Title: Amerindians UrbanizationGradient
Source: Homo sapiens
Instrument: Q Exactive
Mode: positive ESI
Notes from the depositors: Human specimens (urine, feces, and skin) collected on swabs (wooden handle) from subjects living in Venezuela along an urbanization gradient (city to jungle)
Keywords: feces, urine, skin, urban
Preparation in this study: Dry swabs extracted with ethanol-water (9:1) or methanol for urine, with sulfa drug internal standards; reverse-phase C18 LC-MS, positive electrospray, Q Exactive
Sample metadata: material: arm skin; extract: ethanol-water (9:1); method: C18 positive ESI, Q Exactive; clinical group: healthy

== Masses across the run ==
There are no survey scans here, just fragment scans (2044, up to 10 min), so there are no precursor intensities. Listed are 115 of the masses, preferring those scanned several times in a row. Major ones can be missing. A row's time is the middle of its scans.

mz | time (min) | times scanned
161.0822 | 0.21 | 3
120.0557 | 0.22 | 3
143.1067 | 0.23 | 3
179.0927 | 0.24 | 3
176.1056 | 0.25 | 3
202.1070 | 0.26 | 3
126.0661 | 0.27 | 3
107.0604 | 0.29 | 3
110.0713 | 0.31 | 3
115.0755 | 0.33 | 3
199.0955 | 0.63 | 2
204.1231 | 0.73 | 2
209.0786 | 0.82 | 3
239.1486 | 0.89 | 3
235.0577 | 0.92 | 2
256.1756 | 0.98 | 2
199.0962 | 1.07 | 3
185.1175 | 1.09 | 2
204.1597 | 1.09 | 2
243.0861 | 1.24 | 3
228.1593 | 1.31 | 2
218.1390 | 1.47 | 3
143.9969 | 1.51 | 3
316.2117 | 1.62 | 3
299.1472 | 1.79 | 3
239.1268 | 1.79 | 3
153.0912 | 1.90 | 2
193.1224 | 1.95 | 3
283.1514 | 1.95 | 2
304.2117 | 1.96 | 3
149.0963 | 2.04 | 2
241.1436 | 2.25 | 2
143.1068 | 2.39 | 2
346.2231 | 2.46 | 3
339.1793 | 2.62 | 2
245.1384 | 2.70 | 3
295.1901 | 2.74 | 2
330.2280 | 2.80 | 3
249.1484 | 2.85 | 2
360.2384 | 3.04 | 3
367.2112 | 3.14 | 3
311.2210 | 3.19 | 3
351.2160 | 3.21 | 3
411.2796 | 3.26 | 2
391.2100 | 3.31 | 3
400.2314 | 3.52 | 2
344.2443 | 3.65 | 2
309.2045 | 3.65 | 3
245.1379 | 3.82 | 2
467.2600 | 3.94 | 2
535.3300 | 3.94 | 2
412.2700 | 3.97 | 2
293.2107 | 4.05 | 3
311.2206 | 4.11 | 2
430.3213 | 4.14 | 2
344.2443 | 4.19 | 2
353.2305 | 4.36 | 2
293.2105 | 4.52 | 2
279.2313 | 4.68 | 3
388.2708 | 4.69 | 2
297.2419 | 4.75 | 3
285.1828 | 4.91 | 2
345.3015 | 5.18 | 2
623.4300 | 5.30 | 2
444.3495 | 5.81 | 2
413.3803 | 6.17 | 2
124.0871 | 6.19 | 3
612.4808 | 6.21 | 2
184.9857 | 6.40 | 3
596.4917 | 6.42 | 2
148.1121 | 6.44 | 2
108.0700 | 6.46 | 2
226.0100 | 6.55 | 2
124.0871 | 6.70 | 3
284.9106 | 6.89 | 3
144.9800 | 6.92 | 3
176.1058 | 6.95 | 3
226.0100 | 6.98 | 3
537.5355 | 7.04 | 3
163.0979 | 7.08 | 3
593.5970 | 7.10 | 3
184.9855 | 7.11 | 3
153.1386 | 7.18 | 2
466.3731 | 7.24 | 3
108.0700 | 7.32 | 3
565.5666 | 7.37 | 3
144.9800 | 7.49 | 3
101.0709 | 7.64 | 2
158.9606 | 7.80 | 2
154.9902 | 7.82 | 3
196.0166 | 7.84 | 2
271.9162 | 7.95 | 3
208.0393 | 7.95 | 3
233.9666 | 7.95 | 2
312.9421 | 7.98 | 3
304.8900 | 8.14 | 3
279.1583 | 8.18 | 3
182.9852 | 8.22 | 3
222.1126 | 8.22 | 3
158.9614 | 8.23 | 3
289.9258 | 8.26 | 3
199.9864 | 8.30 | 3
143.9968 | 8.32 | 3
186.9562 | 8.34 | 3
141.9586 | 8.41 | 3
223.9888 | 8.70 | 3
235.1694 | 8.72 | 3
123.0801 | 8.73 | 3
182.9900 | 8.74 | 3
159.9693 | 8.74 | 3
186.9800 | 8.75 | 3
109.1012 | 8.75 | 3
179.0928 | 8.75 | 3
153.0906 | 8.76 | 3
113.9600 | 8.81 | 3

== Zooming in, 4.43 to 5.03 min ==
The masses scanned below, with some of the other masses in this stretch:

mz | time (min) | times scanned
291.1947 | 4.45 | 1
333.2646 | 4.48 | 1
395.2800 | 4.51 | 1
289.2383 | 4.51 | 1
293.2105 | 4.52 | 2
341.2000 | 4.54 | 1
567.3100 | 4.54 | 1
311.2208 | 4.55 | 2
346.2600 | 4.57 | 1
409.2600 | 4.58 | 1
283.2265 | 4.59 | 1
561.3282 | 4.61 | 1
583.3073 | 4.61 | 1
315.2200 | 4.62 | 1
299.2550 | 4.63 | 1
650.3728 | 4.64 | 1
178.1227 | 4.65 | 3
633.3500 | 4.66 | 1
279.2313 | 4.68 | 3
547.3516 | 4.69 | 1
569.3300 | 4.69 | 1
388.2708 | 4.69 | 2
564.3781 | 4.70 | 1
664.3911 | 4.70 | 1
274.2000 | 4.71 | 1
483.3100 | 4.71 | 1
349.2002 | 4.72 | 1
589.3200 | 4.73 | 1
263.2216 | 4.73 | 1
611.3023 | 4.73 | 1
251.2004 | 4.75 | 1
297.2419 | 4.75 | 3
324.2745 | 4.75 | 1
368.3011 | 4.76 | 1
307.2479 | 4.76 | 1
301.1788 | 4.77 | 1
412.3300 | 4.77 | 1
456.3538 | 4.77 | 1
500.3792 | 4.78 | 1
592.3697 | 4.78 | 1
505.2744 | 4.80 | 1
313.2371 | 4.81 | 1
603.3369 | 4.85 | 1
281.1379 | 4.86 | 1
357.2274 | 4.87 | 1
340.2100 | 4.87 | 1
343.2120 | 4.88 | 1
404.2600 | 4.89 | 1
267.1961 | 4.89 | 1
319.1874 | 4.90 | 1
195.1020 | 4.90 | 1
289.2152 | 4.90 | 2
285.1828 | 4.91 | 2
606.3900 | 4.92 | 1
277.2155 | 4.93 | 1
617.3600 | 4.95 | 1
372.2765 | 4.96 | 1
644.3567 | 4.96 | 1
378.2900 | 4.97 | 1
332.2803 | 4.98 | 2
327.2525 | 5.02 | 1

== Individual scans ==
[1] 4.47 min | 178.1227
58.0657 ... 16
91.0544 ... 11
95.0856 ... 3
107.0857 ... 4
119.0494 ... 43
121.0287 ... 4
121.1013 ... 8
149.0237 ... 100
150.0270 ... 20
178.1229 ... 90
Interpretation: Likely formula C11H16NO ([M]+, ion C11H16NO+).

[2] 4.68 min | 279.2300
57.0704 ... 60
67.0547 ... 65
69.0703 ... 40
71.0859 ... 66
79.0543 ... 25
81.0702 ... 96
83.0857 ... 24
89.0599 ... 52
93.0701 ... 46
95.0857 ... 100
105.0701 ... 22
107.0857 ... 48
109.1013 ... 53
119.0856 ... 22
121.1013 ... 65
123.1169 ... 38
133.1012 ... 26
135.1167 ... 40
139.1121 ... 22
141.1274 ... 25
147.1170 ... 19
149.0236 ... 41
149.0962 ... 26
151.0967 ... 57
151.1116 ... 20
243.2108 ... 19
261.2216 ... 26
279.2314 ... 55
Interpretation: Composition C18H31O2+; not identified further. Estimated probability 1.00.
Fragment ions: 57.0704 C4H9+; 67.0547 C5H7+; 69.0703 C5H9+; 71.0859 C5H11+; 79.0543 C6H7+; 81.0702 C6H9+ (loss of C12H22O2); 83.0857 C6H11+ (loss of C12H20O2); 93.0701 C7H9+ (loss of C11H22O2); 95.0857 C7H11+ (loss of C11H20O2); 105.0701 C8H9+ (loss of C10H22O2); 107.0857 C8H11+ (loss of C10H20O2); 109.1013 C8H13+ (loss of C10H18O2); 119.0856 C9H11+ (loss of C9H20O2); 123.1169 C9H15+ (loss of C9H16O2); 135.1167 C10H15+ (loss of C8H16O2); 139.1121 C9H15O+ (loss of C9H16O); 141.1274 C9H17O+ (loss of C9H14O); 147.1170 C11H15+ (loss of C7H16O2); 149.0962 C10H13O+ (loss of C8H18O); 151.1116 C10H15O+ (loss of C8H16O); 243.2108 C18H27+ (loss of 2 H2O); 261.2216 C18H29O+ (loss of H2O); 279.2314 precursor

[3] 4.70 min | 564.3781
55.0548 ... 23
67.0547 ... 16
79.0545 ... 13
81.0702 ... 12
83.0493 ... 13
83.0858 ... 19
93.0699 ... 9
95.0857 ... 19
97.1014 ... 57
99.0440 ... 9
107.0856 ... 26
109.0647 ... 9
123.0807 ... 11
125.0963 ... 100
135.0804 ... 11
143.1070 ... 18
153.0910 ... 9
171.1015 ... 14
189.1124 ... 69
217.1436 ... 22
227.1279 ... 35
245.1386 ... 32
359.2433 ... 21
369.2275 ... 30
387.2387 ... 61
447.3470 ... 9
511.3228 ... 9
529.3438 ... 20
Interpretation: Likely formula C28H50O10 ([M+NH4]+, ion C28H54NO10+). Estimated probability 0.94.
Fragment ions: 55.0548 C4H7+; 67.0547 C5H7+; 79.0545 C6H7+; 81.0702 C6H9+; 83.0493 C5H7O+; 83.0858 C6H11+; 93.0699 C7H9+; 95.0857 C7H11+; 97.1014 C7H13+; 99.0440 C5H7O2+; 107.0856 C8H11+; 109.0647 C7H9O+; 143.1070 C8H15O2+; 153.0910 C9H13O2+; 171.1015 C9H15O3+; 189.1124 C9H17O4+; 217.1436 C11H21O4+; 227.1279 C12H19O4+; 245.1386 C12H21O5+; 359.2433 C19H35O6+; 387.2387 C20H35O7+ (loss of C8H19NO3)

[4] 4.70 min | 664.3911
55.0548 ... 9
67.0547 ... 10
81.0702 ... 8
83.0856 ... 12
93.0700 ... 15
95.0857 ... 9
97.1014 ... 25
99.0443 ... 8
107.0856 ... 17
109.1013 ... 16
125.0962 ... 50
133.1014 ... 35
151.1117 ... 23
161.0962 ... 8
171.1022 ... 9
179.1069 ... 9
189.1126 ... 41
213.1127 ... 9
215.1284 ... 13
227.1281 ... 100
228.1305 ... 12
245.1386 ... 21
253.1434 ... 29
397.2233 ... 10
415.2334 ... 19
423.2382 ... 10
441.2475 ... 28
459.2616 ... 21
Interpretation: Likely formula C32H54O13 ([M+NH4]+, ion C32H58NO13+). Estimated probability 0.99.
Fragment ions: 55.0548 C4H7+; 67.0547 C5H7+; 81.0702 C6H9+; 83.0856 C6H11+; 93.0700 C7H9+; 95.0857 C7H11+; 97.1014 C7H13+; 99.0443 C5H7O2+; 107.0856 C8H11+; 109.1013 C8H13+; 151.1117 C10H15O+; 161.0962 C11H13O+; 171.1022 C9H15O3+; 179.1069 C11H15O2+; 189.1126 C9H17O4+; 213.1127 C11H17O4+; 215.1284 C11H19O4+; 227.1281 C12H19O4+; 245.1386 C12H21O5+; 253.1434 C14H21O4+; 397.2233 C21H33O7+; 415.2334 C21H35O8+; 441.2475 C23H37O8+; 459.2616 C23H39O9+

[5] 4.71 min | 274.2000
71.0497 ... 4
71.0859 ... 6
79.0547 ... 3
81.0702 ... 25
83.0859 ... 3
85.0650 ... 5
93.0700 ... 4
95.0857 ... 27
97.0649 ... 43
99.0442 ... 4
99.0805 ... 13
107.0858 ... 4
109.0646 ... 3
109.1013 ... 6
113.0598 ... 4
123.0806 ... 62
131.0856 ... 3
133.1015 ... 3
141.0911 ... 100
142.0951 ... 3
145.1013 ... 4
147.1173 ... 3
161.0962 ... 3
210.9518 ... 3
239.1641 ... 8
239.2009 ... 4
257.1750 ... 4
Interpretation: Likely formula C14H24O4 ([M+NH4]+, ion C14H28NO4+). Estimated probability 0.98.
Fragment ions: 71.0859 C5H11+; 81.0702 C6H9+ (loss of C8H19NO4); 85.0650 C5H9O+ (loss of C9H19NO3); 93.0700 C7H9+; 95.0857 C7H11+ (loss of C7H17NO4); 97.0649 C6H9O+ (loss of C8H19NO3); 99.0442 C5H7O2+ (loss of C9H21NO2); 99.0805 C6H11O+ (loss of C8H17NO3); 107.0858 C8H11+; 109.1013 C8H13+ (loss of C6H15NO4); 113.0598 C6H9O2+ (loss of C8H19NO2); 141.0911 C8H13O2+ (loss of C6H15NO2); 239.1641 C14H23O3+ (loss of H2O + NH3); 257.1750 C14H25O4+ (loss of NH3)

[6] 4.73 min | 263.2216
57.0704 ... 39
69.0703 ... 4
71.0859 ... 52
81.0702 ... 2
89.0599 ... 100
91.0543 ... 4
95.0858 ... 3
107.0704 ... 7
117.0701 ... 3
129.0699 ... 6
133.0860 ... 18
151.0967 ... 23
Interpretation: Likely 2-[2-(2-octoxyethoxy)ethoxy]ethanol, CCCCCCCCOCCOCCOCCO (C14H30O4, [M+H]+). Estimated probability 0.71. Likely class: Organooxygen compounds.
Fragment ions: 57.0704 C4H9+ (piece *CCCC); 71.0859 C5H11+ (piece *CCCCC); 107.0704 C4H11O3+ (piece *OCCOCCO); 151.0967 C6H15O4+ (piece *OCCOCCOCCO)
Ranked candidates for C14H30O4 [M+H]+: 2-[2-(2-octoxyethoxy)ethoxy]ethanol, CCCCCCCCOCCOCCOCCO (0.71); 2-[2-[2-(2-ethylhexoxy)ethoxy]ethoxy]ethanol, CCCCC(CC)COCCOCCOCCO (0.04); something else (0.25)

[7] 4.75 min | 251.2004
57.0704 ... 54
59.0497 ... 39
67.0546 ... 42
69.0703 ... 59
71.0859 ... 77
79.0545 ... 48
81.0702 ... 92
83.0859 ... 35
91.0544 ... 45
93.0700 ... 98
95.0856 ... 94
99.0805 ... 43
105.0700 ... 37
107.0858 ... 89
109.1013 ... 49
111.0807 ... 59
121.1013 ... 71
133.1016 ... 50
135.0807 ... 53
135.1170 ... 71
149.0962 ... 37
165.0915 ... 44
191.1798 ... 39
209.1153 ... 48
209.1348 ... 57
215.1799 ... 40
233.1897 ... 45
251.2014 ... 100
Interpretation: Composition C16H27O2+; not identified further. Estimated probability 1.00.
Fragment ions: 57.0704 C4H9+ (loss of C12H18O2); 59.0497 C3H7O+ (loss of C13H20O); 67.0546 C5H7+ (loss of C11H20O2); 69.0703 C5H9+ (loss of C11H18O2); 71.0859 C5H11+ (loss of C11H16O2); 79.0545 C6H7+ (loss of C10H20O2); 81.0702 C6H9+ (loss of C10H18O2); 83.0859 C6H11+ (loss of C10H16O2); 91.0544 C7H7+ (loss of C9H20O2); 93.0700 C7H9+ (loss of C9H18O2); 95.0856 C7H11+ (loss of C9H16O2); 99.0805 C6H11O+ (loss of C10H16O); 105.0700 C8H9+ (loss of C8H18O2); 107.0858 C8H11+ (loss of C8H16O2); 109.1013 C8H13+ (loss of C8H14O2); 111.0807 C7H11O+ (loss of C9H16O); 135.1170 C10H15+ (loss of C6H12O2); 149.0962 C10H13O+ (loss of C6H14O); 165.0915 C10H13O2+ (loss of C6H14); 191.1798 C14H23+ (loss of C2H4O2); 215.1799 C16H23+ (loss of 2 H2O); 233.1897 C16H25O+ (loss of H2O); 251.2014 precursor

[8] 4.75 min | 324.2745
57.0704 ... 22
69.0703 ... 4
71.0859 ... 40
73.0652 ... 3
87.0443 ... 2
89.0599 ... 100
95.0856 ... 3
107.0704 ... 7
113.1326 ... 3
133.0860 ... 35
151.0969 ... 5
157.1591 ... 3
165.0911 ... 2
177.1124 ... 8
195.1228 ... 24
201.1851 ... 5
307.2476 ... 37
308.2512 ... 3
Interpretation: Tentatively CCCCCCCCOCCOCCOCCOCCO (C16H34O5, [M+NH4]+). Estimated probability 0.65.
Fragment ions: 57.0704 C4H9+; 69.0703 C5H9+; 71.0859 C5H11+; 89.0599 C4H9O2+; 107.0704 C4H11O3+; 151.0969 C6H15O4+ (loss of C10H23NO); 177.1124 C8H17O4+; 195.1228 C8H19O5+ (loss of C8H19N); 307.2476 C16H35O5+ (loss of NH3)
Ranked candidates for C16H34O5 [M+NH4]+: CCCCCCCCOCCOCCOCCOCCO (0.65); something else (0.35)

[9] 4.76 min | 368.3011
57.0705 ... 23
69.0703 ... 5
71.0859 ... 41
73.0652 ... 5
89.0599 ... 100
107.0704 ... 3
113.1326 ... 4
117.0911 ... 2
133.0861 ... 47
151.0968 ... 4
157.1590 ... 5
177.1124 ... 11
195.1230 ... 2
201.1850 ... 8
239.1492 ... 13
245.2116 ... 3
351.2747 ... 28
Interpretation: Likely formula C18H38O6 ([M+NH4]+, ion C18H42NO6+). Estimated probability 1.00.
Fragment ions: 57.0705 C4H9+; 69.0703 C5H9+; 71.0859 C5H11+; 73.0652 C4H9O+; 89.0599 C4H9O2+; 157.1590 C10H21O+; 177.1124 C8H17O4+; 201.1850 C12H25O2+; 239.1492 C10H23O6+ (loss of C8H19N); 351.2747 C18H39O6+ (loss of NH3)
Ranked candidates for C18H38O6 [M+NH4]+: 3,6,9,12,15-Pentaoxatricosan-1-ol, CCCCCCCCOCCOCCOCCOCCOCCO (0.29); CCC(C)CCCCOCCOCCOCCOCCOCCO (0.11); something else (0.60)

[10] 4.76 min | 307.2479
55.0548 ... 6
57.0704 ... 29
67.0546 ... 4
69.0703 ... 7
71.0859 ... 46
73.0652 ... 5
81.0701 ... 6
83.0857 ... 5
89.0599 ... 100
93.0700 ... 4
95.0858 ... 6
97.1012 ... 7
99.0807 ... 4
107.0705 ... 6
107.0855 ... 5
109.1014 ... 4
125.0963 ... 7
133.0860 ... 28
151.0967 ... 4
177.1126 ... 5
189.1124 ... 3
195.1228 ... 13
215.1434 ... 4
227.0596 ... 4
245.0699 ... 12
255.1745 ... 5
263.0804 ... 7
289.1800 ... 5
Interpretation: Comes out with scan 8, and the two masses fit one molecule, C16H34O5, as [M+NH4]+ there and [M+H]+ here. So this ion is probably C16H35O5+.
Fragment ions: 55.0548 C4H7+; 57.0704 C4H9+; 69.0703 C5H9+; 71.0859 C5H11+; 73.0652 C4H9O+; 81.0701 C6H9+; 83.0857 C6H11+; 89.0599 C4H9O2+; 95.0858 C7H11+; 97.1012 C7H13+; 107.0705 C4H11O3+; 107.0855 C8H11+; 109.1014 C8H13+; 177.1126 C8H17O4+ (loss of C8H18O); 195.1228 C8H19O5+ (loss of C8H16)
Ranked candidates for C16H34O5 [M+H]+: CCCCCCCCOCCOCCOCCOCCO (0.43); 2-[2-[2-[2-(3-methylheptoxy)ethoxy]ethoxy]ethoxy]ethanol, CCCCC(C)CCOCCOCCOCCOCCO (0.03); 2-[2-[2-[2-(2-methylheptoxy)ethoxy]ethoxy]ethoxy]ethanol, CCCCCC(C)COCCOCCOCCOCCO (0.03); something else (0.51)

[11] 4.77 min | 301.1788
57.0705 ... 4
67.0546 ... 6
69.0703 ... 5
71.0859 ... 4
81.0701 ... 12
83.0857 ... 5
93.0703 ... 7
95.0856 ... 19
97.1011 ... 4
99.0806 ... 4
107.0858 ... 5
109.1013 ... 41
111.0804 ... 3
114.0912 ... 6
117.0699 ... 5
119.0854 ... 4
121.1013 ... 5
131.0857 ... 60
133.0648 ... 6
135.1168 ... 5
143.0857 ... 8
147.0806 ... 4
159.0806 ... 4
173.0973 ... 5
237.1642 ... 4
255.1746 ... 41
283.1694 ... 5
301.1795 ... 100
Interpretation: Comes out with scan 6, and together they fit one molecule, C14H30O4, as [M+H]+ there and [M+K]+ here. From this scan alone: Composition C19H25O3+; not identified further. Estimated probability 1.00.
Fragment ions: 57.0705 C4H9+; 67.0546 C5H7+; 69.0703 C5H9+; 71.0859 C5H11+; 81.0701 C6H9+; 83.0857 C6H11+; 93.0703 C7H9+; 95.0856 C7H11+; 97.1011 C7H13+; 99.0806 C6H11O+; 107.0858 C8H11+ (loss of C11H14O3); 109.1013 C8H13+ (loss of C11H12O3); 111.0804 C7H11O+ (loss of C12H14O2); 117.0699 C9H9+ (loss of C10H16O3); 119.0854 C9H11+ (loss of C10H14O3); 131.0857 C10H11+ (loss of C9H14O3); 133.0648 C9H9O+ (loss of C10H16O2); 135.1168 C10H15+ (loss of C9H10O3); 143.0857 C11H11+ (loss of C8H14O3); 147.0806 C10H11O+ (loss of C9H14O2); 159.0806 C11H11O+ (loss of C8H14O2); 173.0973 C12H13O+ (loss of C7H12O2); 237.1642 C18H21+ (loss of CH2O2 + H2O); 255.1746 C18H23O+ (loss of CH2O2); 283.1694 C19H23O2+ (loss of H2O); 301.1795 precursor

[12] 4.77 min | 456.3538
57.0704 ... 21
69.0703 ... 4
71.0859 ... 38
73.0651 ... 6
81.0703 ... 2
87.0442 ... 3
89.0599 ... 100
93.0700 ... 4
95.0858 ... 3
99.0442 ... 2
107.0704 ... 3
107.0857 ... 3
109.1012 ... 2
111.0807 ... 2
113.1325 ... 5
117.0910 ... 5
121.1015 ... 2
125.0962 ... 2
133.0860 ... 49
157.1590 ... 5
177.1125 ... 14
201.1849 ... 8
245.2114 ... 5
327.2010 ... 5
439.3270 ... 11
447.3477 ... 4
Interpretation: Likely formula C22H46O8 ([M+NH4]+, ion C22H50NO8+). Estimated probability 1.00.
Fragment ions: 57.0704 C4H9+; 71.0859 C5H11+; 73.0651 C4H9O+; 89.0599 C4H9O2+; 113.1325 C8H17+; 117.0910 C6H13O2+; 157.1590 C10H21O+; 177.1125 C8H17O4+; 201.1849 C12H25O2+; 245.2114 C14H29O3+; 327.2010 C14H31O8+ (loss of C8H19N); 439.3270 C22H47O8+ (loss of NH3)
Ranked candidates for C22H46O8 [M+NH4]+: CCCCCCCCOCCOCCOCCOCCOCCOCCOCCO (0.37); CCCCC(CC)COCCOCCOCCOCCOCCOCCOCCO (0.06); something else (0.57)

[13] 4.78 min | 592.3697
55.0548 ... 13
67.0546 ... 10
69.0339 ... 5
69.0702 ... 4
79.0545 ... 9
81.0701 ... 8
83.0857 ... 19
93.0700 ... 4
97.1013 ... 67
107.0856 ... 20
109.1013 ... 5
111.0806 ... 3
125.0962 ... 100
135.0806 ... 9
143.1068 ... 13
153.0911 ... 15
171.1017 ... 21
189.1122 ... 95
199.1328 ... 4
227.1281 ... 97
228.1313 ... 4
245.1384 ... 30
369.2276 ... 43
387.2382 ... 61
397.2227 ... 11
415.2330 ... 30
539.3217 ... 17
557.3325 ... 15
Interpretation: Likely formula C29H50O11 ([M+NH4]+, ion C29H54NO11+). Estimated probability 1.00.
Fragment ions: 55.0548 C4H7+; 67.0546 C5H7+; 69.0339 C4H5O+; 69.0702 C5H9+; 79.0545 C6H7+; 81.0701 C6H9+; 83.0857 C6H11+; 93.0700 C7H9+; 97.1013 C7H13+; 107.0856 C8H11+; 109.1013 C8H13+; 143.1068 C8H15O2+; 153.0911 C9H13O2+; 171.1017 C9H15O3+; 189.1122 C9H17O4+; 227.1281 C12H19O4+; 245.1384 C12H21O5+; 369.2276 C20H33O6+; 387.2382 C20H35O7+; 415.2330 C21H35O8+ (loss of C8H19NO3); 539.3217 C29H47O9+ (loss of 2 H2O + NH3); 557.3325 C29H49O10+ (loss of H2O + NH3)

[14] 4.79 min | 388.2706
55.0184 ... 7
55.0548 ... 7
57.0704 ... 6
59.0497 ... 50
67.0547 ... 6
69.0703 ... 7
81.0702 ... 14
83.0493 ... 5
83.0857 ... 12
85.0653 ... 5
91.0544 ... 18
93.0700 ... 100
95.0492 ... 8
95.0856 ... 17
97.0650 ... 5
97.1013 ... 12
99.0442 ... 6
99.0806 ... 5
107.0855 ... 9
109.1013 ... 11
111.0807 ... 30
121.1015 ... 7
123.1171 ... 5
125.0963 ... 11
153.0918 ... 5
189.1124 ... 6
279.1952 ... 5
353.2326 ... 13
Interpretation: Likely formula C20H34O6 ([M+NH4]+, ion C20H38NO6+). Estimated probability 0.84.
Fragment ions: 55.0184 C3H3O+; 55.0548 C4H7+; 57.0704 C4H9+; 59.0497 C3H7O+; 67.0547 C5H7+; 69.0703 C5H9+; 81.0702 C6H9+; 83.0493 C5H7O+; 83.0857 C6H11+; 85.0653 C5H9O+; 91.0544 C7H7+; 93.0700 C7H9+; 95.0492 C6H7O+; 95.0856 C7H11+; 97.0650 C6H9O+; 97.1013 C7H13+; 99.0442 C5H7O2+; 99.0806 C6H11O+; 107.0855 C8H11+; 109.1013 C8H13+; 111.0807 C7H11O+; 123.1171 C9H15+; 153.0918 C9H13O2+; 189.1124 C9H17O4+ (loss of C11H21NO2); 279.1952 C17H27O3+; 353.2326 C20H33O5+ (loss of H2O + NH3)

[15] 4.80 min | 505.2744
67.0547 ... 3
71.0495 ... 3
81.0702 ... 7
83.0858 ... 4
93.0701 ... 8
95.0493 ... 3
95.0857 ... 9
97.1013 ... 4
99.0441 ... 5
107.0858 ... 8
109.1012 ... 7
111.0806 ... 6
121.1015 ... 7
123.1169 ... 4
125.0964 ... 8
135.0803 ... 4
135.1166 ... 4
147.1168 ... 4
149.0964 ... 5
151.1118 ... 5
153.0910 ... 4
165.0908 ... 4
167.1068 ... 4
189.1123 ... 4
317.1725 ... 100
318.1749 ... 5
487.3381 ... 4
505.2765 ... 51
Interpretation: Likely formula C26H42O8 ([M+Na]+, ion C26H42NaO8+). Estimated probability 0.93.
Fragment ions: 81.0702 C6H9+; 93.0701 C7H9+; 95.0857 C7H11+; 99.0441 C5H7O2+; 107.0858 C8H11+; 109.1012 C8H13+; 111.0806 C7H11O+; 123.1169 C9H15+; 149.0964 C10H13O+; 151.1118 C10H15O+; 167.1068 C10H15O2+; 317.1725 C17H26NaO4+ (loss of C9H16O4); 505.2765 precursor

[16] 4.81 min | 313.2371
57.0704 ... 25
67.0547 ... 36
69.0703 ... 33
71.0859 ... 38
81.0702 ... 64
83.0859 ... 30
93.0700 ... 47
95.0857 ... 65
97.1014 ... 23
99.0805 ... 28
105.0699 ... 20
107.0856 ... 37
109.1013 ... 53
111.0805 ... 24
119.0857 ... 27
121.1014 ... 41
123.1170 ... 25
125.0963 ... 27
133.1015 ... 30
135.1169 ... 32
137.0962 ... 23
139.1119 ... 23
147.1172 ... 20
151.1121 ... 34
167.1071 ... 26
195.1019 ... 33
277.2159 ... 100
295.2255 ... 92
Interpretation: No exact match. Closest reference: FA 18:2;O3 ([M+H-H2O]+ 311.2217), shifted by +2.0157 (+H2). 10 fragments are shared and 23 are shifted. That gives C18H33O4+. The link is tentative.
Fragment ions: 57.0704 C4H9+; 67.0547 C5H7+; 69.0703 C5H9+; 71.0859 C5H11+; 81.0702 C6H9+; 83.0859 C6H11+; 93.0700 C7H9+; 95.0857 C7H11+; 97.1014 C7H13+; 99.0805 C6H11O+; 105.0699 C8H9+; 107.0856 C8H11+; 109.1013 C8H13+; 111.0805 C7H11O+; 119.0857 C9H11+; 123.1170 C9H15+ (loss of C9H18O4); 135.1169 C10H15+ (loss of C8H18O4); 137.0962 C9H13O+ (loss of C9H20O3); 139.1119 C9H15O+ (loss of C9H18O3); 147.1172 C11H15+; 151.1121 C10H15O+ (loss of C8H18O3); 277.2159 C18H29O2+ (loss of 2 H2O); 295.2255 C18H31O3+ (loss of H2O)

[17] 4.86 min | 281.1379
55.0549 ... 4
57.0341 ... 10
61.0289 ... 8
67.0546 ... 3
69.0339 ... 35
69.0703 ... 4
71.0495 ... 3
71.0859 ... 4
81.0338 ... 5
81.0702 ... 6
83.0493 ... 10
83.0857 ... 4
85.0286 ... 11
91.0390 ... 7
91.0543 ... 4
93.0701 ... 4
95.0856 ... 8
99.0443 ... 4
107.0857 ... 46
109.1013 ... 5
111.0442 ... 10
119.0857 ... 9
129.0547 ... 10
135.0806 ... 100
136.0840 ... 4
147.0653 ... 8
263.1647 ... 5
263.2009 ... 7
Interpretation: Composition C15H21O5+; not identified further. Estimated probability 1.00.
Fragment ions: 57.0341 C3H5O+; 61.0289 C2H5O2+; 69.0339 C4H5O+; 71.0859 C5H11+; 81.0338 C5H5O+; 81.0702 C6H9+; 83.0493 C5H7O+ (loss of C10H14O4); 85.0286 C4H5O2+ (loss of C11H16O3); 91.0390 C3H7O3+ (loss of C12H14O2); 91.0543 C7H7+ (loss of C8H14O5); 95.0856 C7H11+ (loss of C8H10O5); 107.0857 C8H11+ (loss of C7H10O5); 109.1013 C8H13+ (loss of C7H8O5); 111.0442 C6H7O2+ (loss of C9H14O3); 119.0857 C9H11+ (loss of C6H10O5); 129.0547 C6H9O3+ (loss of C9H12O2); 147.0653 C6H11O4+ (loss of C9H10O)
Ranked candidates for C15H22O6 [M+H-H2O]+: Cc1ccc(C2OC(CO)C(O)C(C(O)CO)O2)cc1C (0.27); Cc1ccc(C2OCC(O)C(C(O)C(O)CO)O2)cc1C (0.09); Cc1ccc(C2OCC(O)C(C(O)C(O)CO)O2)c(C)c1 (0.07); something else (0.57)

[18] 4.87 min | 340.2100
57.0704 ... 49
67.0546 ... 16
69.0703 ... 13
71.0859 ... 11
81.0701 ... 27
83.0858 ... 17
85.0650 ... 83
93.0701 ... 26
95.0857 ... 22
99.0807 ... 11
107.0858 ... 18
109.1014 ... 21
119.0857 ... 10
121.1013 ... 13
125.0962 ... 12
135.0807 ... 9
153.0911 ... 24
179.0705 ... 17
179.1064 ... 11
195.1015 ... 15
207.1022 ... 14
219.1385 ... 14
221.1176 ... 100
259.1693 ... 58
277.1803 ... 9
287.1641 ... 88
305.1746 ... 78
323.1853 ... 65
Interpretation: Likely formula C18H26O5 ([M+NH4]+, ion C18H30NO5+). Estimated probability 0.98.
Fragment ions: 57.0704 C4H9+; 67.0546 C5H7+; 69.0703 C5H9+; 71.0859 C5H11+; 81.0701 C6H9+; 83.0858 C6H11+; 85.0650 C5H9O+; 93.0701 C7H9+; 95.0857 C7H11+; 99.0807 C6H11O+; 107.0858 C8H11+; 109.1014 C8H13+; 119.0857 C9H11+; 153.0911 C9H13O2+ (loss of C9H17NO3); 179.0705 C10H11O3+ (loss of C8H19NO2); 179.1064 C11H15O2+ (loss of C7H15NO3); 195.1015 C11H15O3+ (loss of C7H15NO2); 207.1022 C12H15O3+ (loss of C6H15NO2); 219.1385 C14H19O2+ (loss of C4H11NO3); 221.1176 C13H17O3+ (loss of C5H13NO2); 259.1693 C17H23O2+; 277.1803 C17H25O3+ (loss of CH5NO2); 287.1641 C18H23O3+ (loss of 2 H2O + NH3); 305.1746 C18H25O4+ (loss of H2O + NH3); 323.1853 C18H27O5+ (loss of NH3)

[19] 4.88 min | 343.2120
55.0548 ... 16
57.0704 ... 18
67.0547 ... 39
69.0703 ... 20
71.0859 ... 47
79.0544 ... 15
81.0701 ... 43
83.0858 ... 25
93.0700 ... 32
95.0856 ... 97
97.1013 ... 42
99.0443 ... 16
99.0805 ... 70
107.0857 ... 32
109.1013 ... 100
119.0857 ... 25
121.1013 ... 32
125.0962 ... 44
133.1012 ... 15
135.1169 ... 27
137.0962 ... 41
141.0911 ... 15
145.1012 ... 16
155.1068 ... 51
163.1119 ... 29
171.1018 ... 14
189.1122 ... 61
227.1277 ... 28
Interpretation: Composition C18H31O6+; not identified further. Estimated probability 0.96.
Fragment ions: 55.0548 C4H7+; 57.0704 C4H9+; 67.0547 C5H7+; 69.0703 C5H9+; 71.0859 C5H11+; 79.0544 C6H7+; 81.0701 C6H9+; 83.0858 C6H11+; 93.0700 C7H9+; 95.0856 C7H11+; 97.1013 C7H13+; 99.0443 C5H7O2+; 99.0805 C6H11O+; 107.0857 C8H11+; 109.1013 C8H13+; 119.0857 C9H11+; 135.1169 C10H15+; 137.0962 C9H13O+; 141.0911 C8H13O2+; 145.1012 C11H13+; 155.1068 C9H15O2+ (loss of C9H16O4); 163.1119 C11H15O+ (loss of C7H16O5); 171.1018 C9H15O3+ (loss of C9H16O3); 189.1122 C9H17O4+ (loss of C9H14O2); 227.1277 C12H19O4+ (loss of C6H12O2)

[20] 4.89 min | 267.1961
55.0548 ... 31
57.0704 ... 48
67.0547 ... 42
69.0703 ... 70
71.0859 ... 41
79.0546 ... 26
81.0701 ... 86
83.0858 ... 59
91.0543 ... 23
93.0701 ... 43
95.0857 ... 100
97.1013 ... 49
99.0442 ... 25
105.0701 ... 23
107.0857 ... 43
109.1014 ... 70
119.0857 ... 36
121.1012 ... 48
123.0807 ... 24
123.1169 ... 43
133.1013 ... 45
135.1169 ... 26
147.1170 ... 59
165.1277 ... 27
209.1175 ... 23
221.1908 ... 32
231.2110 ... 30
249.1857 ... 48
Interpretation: Composition C16H27O3+; not identified further. Estimated probability 0.99.
Fragment ions: 55.0548 C4H7+; 57.0704 C4H9+; 67.0547 C5H7+; 69.0703 C5H9+ (loss of C11H18O3); 71.0859 C5H11+ (loss of C11H16O3); 79.0546 C6H7+ (loss of C10H20O3); 81.0701 C6H9+ (loss of C10H18O3); 83.0858 C6H11+ (loss of C10H16O3); 91.0543 C7H7+ (loss of C9H20O3); 93.0701 C7H9+ (loss of C9H18O3); 95.0857 C7H11+ (loss of C9H16O3); 97.1013 C7H13+ (loss of C9H14O3); 99.0442 C5H7O2+ (loss of C11H20O); 105.0701 C8H9+ (loss of C8H18O3); 107.0857 C8H11+ (loss of C8H16O3); 109.1014 C8H13+ (loss of C8H14O3); 119.0857 C9H11+ (loss of C7H16O3); 123.1169 C9H15+ (loss of C7H12O3); 135.1169 C10H15+ (loss of C6H12O3); 147.1170 C11H15+ (loss of C5H12O3); 165.1277 C11H17O+ (loss of C5H10O2); 209.1175 C12H17O3+ (loss of C4H10); 221.1908 C15H25O+ (loss of CH2O2); 249.1857 C16H25O2+ (loss of H2O)

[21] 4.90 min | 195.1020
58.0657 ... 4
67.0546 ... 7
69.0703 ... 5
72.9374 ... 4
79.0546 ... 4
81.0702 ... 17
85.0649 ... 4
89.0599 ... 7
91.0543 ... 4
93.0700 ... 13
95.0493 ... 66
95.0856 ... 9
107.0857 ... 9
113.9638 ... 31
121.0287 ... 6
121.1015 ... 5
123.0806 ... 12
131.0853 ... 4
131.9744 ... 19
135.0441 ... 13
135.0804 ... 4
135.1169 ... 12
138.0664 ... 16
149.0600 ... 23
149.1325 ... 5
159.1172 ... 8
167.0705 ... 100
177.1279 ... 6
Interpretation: Likely formula C11H14O3 ([M+H]+, ion C11H15O3+). Estimated probability 0.96.
Fragment ions: 67.0546 C5H7+ (loss of C6H8O3); 69.0703 C5H9+ (loss of C6H6O3); 79.0546 C6H7+ (loss of C5H8O3); 81.0702 C6H9+ (loss of C5H6O3); 85.0649 C5H9O+ (loss of C6H6O2); 93.0700 C7H9+ (loss of C4H6O3); 95.0493 C6H7O+ (loss of C5H8O2); 95.0856 C7H11+ (loss of C4H4O3); 107.0857 C8H11+ (loss of C3H4O3); 121.0287 C7H5O2+ (loss of C4H10O); 131.0853 C10H11+ (loss of CH2O2 + H2O); 135.0441 C8H7O2+ (loss of C3H8O); 149.0600 C9H9O2+ (loss of C2H6O); 167.0705 C9H11O3+ (loss of C2H4)

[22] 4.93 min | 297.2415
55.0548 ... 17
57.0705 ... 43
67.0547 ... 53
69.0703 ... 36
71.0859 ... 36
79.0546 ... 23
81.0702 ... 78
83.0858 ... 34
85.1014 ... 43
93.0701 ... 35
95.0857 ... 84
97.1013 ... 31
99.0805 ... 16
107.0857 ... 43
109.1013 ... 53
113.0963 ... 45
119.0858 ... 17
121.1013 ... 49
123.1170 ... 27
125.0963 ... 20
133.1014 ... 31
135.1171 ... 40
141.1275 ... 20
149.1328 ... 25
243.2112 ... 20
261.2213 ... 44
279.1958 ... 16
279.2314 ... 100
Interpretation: Composition C18H33O3+; not identified further. Estimated probability 1.00.
Fragment ions: 55.0548 C4H7+; 57.0705 C4H9+; 67.0547 C5H7+; 69.0703 C5H9+; 71.0859 C5H11+; 79.0546 C6H7+; 81.0702 C6H9+; 83.0858 C6H11+; 85.1014 C6H13+; 93.0701 C7H9+; 95.0857 C7H11+; 97.1013 C7H13+; 99.0805 C6H11O+ (loss of C12H22O2); 107.0857 C8H11+ (loss of C10H22O3); 109.1013 C8H13+ (loss of C10H20O3); 113.0963 C7H13O+ (loss of C11H20O2); 119.0858 C9H11+; 123.1170 C9H15+ (loss of C9H18O3); 135.1171 C10H15+ (loss of C8H18O3); 141.1275 C9H17O+ (loss of C9H16O2); 149.1328 C11H17+ (loss of C7H16O3); 243.2112 C18H27+ (loss of 3 H2O); 261.2213 C18H29O+ (loss of 2 H2O); 279.2314 C18H31O2+ (loss of H2O)

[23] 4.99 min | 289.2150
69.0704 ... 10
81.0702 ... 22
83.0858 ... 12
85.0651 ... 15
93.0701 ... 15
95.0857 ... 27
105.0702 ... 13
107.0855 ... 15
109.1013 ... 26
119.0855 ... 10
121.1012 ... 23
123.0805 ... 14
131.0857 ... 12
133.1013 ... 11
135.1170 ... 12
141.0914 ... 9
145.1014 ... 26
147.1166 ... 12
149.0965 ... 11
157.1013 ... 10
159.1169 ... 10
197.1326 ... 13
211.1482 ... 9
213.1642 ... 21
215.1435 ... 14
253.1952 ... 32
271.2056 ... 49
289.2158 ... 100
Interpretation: Likely formula C19H28O2 ([M+H]+, ion C19H29O2+). Estimated probability 0.87.
Fragment ions: 69.0704 C5H9+; 81.0702 C6H9+; 83.0858 C6H11+; 85.0651 C5H9O+; 93.0701 C7H9+ (loss of C12H20O2); 95.0857 C7H11+ (loss of C12H18O2); 105.0702 C8H9+ (loss of C11H20O2); 107.0855 C8H11+ (loss of C11H18O2); 109.1013 C8H13+ (loss of C11H16O2); 119.0855 C9H11+ (loss of C10H18O2); 131.0857 C10H11+ (loss of C9H18O2); 135.1170 C10H15+ (loss of C9H14O2); 141.0914 C8H13O2+ (loss of C11H16); 145.1014 C11H13+ (loss of C8H16O2); 147.1166 C11H15+ (loss of C8H14O2); 149.0965 C10H13O+ (loss of C9H16O); 157.1013 C12H13+ (loss of C7H16O2); 159.1169 C12H15+ (loss of C7H14O2); 211.1482 C16H19+; 213.1642 C16H21+ (loss of C3H8O2); 215.1435 C15H19O+ (loss of C4H10O); 253.1952 C19H25+ (loss of 2 H2O); 271.2056 C19H27O+ (loss of H2O); 289.2158 precursor
Ranked candidates for C19H28O2 [M+H]+: Dehydroepiandrosterone, CC12CCC3C(CC=C4CC(O)CCC43C)C1CCC2=O (0.12); CC12CCC3C(CCC4=CCC(O)CC43C)C1CCC2=O (0.07); something else (0.81)

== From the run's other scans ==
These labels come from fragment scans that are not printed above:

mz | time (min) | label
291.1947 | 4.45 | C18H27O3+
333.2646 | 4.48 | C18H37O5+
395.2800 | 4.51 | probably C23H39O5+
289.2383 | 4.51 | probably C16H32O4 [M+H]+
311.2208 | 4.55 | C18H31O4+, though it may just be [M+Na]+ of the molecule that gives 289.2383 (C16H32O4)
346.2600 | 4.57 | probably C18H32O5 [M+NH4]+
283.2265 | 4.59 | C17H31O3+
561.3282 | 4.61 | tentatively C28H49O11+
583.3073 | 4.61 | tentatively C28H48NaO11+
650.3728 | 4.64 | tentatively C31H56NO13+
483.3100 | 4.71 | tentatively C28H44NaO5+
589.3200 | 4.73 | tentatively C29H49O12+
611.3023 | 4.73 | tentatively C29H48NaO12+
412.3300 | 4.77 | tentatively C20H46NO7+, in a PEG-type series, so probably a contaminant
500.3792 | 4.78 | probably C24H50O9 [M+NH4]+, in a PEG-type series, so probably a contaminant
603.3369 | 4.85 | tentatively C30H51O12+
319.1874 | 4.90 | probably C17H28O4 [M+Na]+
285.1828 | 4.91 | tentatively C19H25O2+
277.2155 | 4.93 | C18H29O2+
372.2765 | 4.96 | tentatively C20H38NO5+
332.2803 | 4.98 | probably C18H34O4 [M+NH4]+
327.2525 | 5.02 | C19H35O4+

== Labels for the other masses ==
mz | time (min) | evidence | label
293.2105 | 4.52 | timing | probably [M+H-2H2O]+ of the molecule that gives 346.2600 (C18H32O5)
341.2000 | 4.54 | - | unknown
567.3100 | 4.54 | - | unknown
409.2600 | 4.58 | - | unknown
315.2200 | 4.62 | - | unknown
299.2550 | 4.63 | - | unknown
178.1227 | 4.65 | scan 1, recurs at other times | probably C11H16NO [M]+ (perhaps background, or a peak's tail)
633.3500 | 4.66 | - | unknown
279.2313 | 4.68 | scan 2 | C18H31O2+
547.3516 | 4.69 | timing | probably [M+H]+ of the molecule that gives 564.3781 (C28H50O10)
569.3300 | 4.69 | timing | probably [M+Na]+ of the molecule that gives 564.3781 (C28H50O10)
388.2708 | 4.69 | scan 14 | probably C20H34O6 [M+NH4]+
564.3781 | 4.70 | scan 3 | probably C28H50O10 [M+NH4]+
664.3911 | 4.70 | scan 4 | probably C32H54O13 [M+NH4]+
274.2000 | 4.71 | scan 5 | probably C14H24O4 [M+NH4]+
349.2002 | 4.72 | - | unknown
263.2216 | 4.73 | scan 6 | likely 2-[2-(2-octoxyethoxy)ethoxy]ethanol, C14H30O4 [M+H]+, usually a lab contaminant
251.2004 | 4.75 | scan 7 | C16H27O2+
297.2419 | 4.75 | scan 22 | C18H33O3+
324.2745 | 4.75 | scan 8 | tentatively CCCCCCCCOCCOCCOCCOCCO, C16H34O5 [M+NH4]+, usually a lab contaminant
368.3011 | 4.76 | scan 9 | probably C18H38O6 [M+NH4]+, in a PEG-type series, so probably a contaminant
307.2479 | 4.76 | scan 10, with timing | probably [M+H]+ of the molecule that gives 324.2745 (tentatively CCCCCCCCOCCOCCOCCOCCO), usually a lab contaminant
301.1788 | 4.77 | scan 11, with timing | C19H25O3+, though it may just be [M+K]+ of the molecule that gives 263.2216 (likely 2-[2-(2-octoxyethoxy)ethoxy]ethanol), usually a lab contaminant
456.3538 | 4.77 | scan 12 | probably C22H46O8 [M+NH4]+, in a PEG-type series, so probably a contaminant
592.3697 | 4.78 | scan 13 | probably C29H50O11 [M+NH4]+
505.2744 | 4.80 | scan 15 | probably C26H42O8 [M+Na]+
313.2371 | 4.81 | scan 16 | C18H33O4+
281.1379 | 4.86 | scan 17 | C15H21O5+
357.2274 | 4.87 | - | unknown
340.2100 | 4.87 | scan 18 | probably C18H26O5 [M+NH4]+
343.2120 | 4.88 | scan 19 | C18H31O6+
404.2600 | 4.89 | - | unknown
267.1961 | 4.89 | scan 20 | C16H27O3+
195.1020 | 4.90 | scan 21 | probably C11H14O3 [M+H]+
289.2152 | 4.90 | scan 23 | probably C19H28O2 [M+H]+
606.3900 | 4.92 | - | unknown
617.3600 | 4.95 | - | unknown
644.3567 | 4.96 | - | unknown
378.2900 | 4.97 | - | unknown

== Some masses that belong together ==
- At 4.57 min, 2 masses probably come from one molecule, C18H32O5: 346.2600 [M+NH4]+ and 293.2105 [M+H-2H2O]+.
- At 4.70 min, 3 masses probably come from one molecule, C28H50O10: 564.3781 [M+NH4]+, 547.3516 [M+H]+ and 569.3300 [M+Na]+.
- At 4.75 min, 2 masses probably come from one molecule, tentatively CCCCCCCCOCCOCCOCCOCCO (C16H34O5), usually a lab contaminant: 324.2745 [M+NH4]+ and 307.2479 [M+H]+.